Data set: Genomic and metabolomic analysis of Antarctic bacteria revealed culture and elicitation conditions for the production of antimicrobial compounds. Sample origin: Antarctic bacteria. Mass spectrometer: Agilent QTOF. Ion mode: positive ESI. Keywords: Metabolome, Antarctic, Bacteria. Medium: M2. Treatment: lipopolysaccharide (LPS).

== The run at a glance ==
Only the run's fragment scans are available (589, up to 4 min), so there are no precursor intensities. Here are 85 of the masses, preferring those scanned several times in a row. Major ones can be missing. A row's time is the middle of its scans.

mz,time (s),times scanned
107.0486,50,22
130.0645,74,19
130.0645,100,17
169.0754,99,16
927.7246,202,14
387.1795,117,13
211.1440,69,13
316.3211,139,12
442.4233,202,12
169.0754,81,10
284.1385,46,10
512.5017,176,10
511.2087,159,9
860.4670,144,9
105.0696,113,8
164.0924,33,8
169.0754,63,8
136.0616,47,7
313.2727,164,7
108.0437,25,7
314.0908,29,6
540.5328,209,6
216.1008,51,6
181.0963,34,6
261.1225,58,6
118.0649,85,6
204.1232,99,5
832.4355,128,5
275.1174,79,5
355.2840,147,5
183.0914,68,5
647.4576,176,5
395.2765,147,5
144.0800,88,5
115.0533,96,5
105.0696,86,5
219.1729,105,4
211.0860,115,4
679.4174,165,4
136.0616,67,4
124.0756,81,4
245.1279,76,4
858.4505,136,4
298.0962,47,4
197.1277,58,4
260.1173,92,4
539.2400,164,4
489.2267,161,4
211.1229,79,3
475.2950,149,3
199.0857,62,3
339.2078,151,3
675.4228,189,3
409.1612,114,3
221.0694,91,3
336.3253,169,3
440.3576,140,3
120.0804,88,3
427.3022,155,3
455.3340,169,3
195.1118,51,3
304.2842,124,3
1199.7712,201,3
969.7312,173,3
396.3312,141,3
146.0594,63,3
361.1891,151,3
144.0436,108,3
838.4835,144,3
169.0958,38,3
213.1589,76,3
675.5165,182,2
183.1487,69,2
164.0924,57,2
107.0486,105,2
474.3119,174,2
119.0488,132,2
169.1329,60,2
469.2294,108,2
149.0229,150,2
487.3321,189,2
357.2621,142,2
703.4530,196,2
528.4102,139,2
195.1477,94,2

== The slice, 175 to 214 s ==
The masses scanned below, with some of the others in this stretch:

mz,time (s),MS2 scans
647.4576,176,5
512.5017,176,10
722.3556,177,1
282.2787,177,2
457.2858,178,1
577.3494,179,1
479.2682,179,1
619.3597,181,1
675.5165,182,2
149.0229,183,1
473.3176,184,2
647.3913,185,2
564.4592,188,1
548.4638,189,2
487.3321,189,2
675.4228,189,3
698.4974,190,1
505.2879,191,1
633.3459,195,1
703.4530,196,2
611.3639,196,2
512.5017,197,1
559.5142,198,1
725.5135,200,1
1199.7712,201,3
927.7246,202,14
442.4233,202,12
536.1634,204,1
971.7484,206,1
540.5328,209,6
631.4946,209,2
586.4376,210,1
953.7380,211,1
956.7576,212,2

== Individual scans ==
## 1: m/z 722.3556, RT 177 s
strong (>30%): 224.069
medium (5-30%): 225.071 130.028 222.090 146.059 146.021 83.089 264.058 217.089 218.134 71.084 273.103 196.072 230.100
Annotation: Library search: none. Candidate ion formulas, none certain: C33H56NO16+, score 0.24. Small ions: 71.084 C5H11+.

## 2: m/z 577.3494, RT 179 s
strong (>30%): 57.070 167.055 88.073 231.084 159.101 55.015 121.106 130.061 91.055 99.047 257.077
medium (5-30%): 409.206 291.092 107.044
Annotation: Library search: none. No formula scored well. Small ions: 57.070 C4H9+.

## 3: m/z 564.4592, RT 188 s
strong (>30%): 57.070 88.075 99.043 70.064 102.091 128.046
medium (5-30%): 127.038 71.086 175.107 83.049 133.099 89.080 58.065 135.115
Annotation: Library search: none. No formula scored well. Small ions: 88.075 C4H10NO+, 71.086 C5H11+, 70.064 C4H8N+, 58.065 C3H8N+, 57.070 C4H9+. Possible markers: 70.064 (proline immonium).

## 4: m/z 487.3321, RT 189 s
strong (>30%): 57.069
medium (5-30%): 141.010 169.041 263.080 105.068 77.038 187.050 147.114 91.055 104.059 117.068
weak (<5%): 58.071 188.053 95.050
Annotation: Ion formula C30H48O3P+; adduct and structure open. (p = 0.95). Class: Benzene and substituted derivatives.
Annotated peaks: 57.069: C4H9+; 77.038: C6H5+; 91.055: C7H7+; 105.068: C8H9+; 187.050: C8H12O3P+; 263.080: C14H16O3P+

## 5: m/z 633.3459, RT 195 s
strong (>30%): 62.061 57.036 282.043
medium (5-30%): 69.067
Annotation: Ion formula C40H51NaO3P+; adduct and structure open. Another ion of the same compound would help confirm this. Some main peaks are unassigned, so the spectrum may be mixed.

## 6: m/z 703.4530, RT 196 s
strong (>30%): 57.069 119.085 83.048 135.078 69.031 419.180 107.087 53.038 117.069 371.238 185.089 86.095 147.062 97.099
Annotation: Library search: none. No formula scored well. Small ions: 107.087 C8H11+, 86.095 C5H12N+, 57.069 C4H9+. Possible markers: 86.095 (leucine or isoleucine immonium).

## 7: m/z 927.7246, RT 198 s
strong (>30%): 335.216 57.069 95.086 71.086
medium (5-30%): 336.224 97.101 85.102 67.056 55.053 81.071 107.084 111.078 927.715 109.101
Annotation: Tentative composition C55H100NaO9+.
Annotated peaks: 55.053: C4H7+; 57.069: C4H9+; 67.056: C5H7+; 71.086: C5H11+; 81.071: C6H9+; 85.102: C6H13+; 95.086: C7H11+; 97.101: C7H13+; 109.101: C8H13+; 111.078: C5H12NaO+; 335.216: C18H32NaO4+; 927.715: precursor

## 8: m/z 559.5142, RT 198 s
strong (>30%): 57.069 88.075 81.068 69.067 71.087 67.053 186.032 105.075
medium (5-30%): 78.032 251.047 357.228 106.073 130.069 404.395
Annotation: C34H68N2NaO2+; most likely C34H68N2O2 as [M+Na]+. No structure assigned. Another ion of the same compound would help confirm this. (p = 0.89).
Annotated peaks: 57.069: C4H9+; 67.053: C5H7+; 88.075: C4H10NO+

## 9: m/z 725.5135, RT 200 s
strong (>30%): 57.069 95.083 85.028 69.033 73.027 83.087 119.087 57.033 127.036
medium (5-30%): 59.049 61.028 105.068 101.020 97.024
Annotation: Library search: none. Candidate ion formulas, none certain: C39H74NaO10+, score 0.13. Small ions: 73.027 C3H5O2+, 61.028 C2H5O2+, 59.049 C3H7O+, 57.069 C4H9+, 57.033 C3H5O+.

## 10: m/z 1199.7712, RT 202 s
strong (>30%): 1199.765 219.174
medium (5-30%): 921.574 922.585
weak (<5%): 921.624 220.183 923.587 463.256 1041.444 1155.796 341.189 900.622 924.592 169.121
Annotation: [M+Na]+ of C73H108O12, probably Antioxidant 1010, CC(C)(C)c1cc(CCC(=O)OCC(COC(=O)CCc2cc(C(C)(C)C)c(O)c(C(C)(C)C)c2)(COC(=O)CCc2cc(C(C)(C)C)c(O)c(C(C)(C)C)c2)COC(=O)CCc2cc(C(C)(C)C)c(O)c(C(C)(C)C)c2)cc(C(C)(C)C)c1O. (p = 0.85). Class: Carboxylic acids and derivatives.
Annotated peaks: 169.121: C10H17O2+; 219.174: C15H23O+ from *Cc1cc(C(C)(C)C)c(O)c(C(C)(C)C)c1; 1199.765: precursor
Structure candidates for C73H108O12 [M+Na]+, most likely first: Antioxidant 1010, CC(C)(C)c1cc(CCC(=O)OCC(COC(=O)CCc2cc(C(C)(C)C)c(O)c(C(C)(C)C)c2)(COC(=O)CCc2cc(C(C)(C)C)c(O)c(C(C)(C)C)c2)COC(=O)CCc2cc(C(C)(C)C)c(O)c(C(C)(C)C)c2)cc(C(C)(C)C)c1O: 85%; not listed: 15%

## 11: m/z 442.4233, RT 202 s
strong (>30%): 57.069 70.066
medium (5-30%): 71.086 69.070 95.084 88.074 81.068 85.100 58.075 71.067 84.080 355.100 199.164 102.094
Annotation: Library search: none. Candidate ion formulas, none certain: C27H56NO3+, score 0.79. The first would be C27H55NO3 as [M+H]+. If C27H56NO3+: fragment formulas: 95.084 C7H11+, 88.074 C4H10NO+, 85.100 C6H13+, 84.080 C5H10N+, 81.068 C6H9+, 71.086 C5H11+, 70.066 C4H8N+, 69.070 C5H9+, 57.069 C4H9+.

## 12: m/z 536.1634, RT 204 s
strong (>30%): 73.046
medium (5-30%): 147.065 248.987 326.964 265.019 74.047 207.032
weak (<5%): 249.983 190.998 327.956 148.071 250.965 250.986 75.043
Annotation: Reads as siloxane background ion. (p = 0.95)

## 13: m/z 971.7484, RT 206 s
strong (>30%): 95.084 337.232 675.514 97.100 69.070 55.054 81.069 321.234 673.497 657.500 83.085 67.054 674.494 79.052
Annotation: Tentative composition C57H104NaO10+.
Annotated peaks: 55.054: C4H7+; 67.054: C5H7+; 69.070: C5H9+; 81.069: C6H9+; 83.085: C6H11+; 97.100: C7H13+; 337.232: C18H34NaO4+; 657.500: C39H70NaO6+

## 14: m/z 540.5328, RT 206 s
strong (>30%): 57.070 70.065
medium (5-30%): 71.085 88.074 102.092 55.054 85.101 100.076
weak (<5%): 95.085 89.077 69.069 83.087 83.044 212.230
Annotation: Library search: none. Candidate ion formulas, none certain: C34H70NO3+, score 0.72. The first would be C34H69NO3 as [M+H]+. If C34H70NO3+: fragments: 102.092 C5H12NO+, 100.076 C5H10NO+, 95.085 C7H11+, 88.074 C4H10NO+, 85.101 C6H13+, 71.085 C5H11+, 70.065 C4H8N+, 69.069 C5H9+, 57.070 C4H9+, 55.054 C4H7+.

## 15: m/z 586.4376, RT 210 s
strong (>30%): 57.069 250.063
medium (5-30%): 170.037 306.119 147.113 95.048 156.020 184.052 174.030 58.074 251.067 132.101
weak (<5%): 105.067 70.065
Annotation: Tentative composition C36H61NO3P+. (p = 0.54). Class: Benzene and substituted derivatives.
Annotated peaks: 57.069: C4H9+; 70.065: C4H8N+; 174.030: C6H9NO3P+

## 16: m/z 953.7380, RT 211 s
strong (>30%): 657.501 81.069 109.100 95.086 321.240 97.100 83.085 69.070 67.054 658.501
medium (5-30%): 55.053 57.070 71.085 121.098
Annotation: Tentative composition C57H102NaO9+. Another ion of the same compound would help confirm this. (p = 0.89).
Annotated peaks: 55.053: C4H7+; 57.070: C4H9+; 67.054: C5H7+; 69.070: C5H9+; 71.085: C5H11+; 81.069: C6H9+; 83.085: C6H11+; 95.086: C7H11+; 97.100: C7H13+; 109.100: C8H13+

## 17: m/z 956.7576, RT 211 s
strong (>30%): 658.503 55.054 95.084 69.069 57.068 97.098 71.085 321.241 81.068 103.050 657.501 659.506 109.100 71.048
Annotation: Tentative composition C57H104NaO9+.

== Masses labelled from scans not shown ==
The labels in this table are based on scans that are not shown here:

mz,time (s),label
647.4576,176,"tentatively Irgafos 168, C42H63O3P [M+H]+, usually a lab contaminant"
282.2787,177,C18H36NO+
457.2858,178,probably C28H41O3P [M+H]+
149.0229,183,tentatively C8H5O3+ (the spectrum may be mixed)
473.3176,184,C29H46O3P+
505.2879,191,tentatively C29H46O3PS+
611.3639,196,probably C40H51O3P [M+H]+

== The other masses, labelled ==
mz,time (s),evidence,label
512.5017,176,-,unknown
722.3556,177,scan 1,unknown
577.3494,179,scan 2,unknown
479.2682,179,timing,probably [M+Na]+ of the molecule that gives 457.2858 (C28H41O3P)
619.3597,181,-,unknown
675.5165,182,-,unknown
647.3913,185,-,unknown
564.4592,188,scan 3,unknown
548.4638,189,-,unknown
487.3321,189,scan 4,C30H48O3P+
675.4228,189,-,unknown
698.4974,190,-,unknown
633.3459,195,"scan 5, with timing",probably [M+Na]+ of the molecule that gives 611.3639 (C40H51O3P)
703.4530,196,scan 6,unknown
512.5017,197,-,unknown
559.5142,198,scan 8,probably C34H68N2O2 [M+Na]+
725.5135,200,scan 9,unknown
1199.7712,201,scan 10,"likely Antioxidant 1010, C73H108O12 [M+Na]+, usually a lab contaminant"
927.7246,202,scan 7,tentatively C55H100NaO9+
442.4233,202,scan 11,unknown
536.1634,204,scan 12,probably a siloxane background ion
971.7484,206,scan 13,tentatively C57H104NaO10+
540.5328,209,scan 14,unknown
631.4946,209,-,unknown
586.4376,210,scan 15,tentatively C36H61NO3P+
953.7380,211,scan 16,tentatively C57H102NaO9+
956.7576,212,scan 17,perhaps an isotope peak of C57H104NaO9+

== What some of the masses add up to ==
- At 178 s, 2 masses probably come from one molecule, C28H41O3P: 457.2858 [M+H]+ and 479.2682 [M+Na]+.
- At 196 s, 2 masses probably come from one molecule, C40H51O3P: 611.3639 [M+H]+ and 633.3459 [M+Na]+.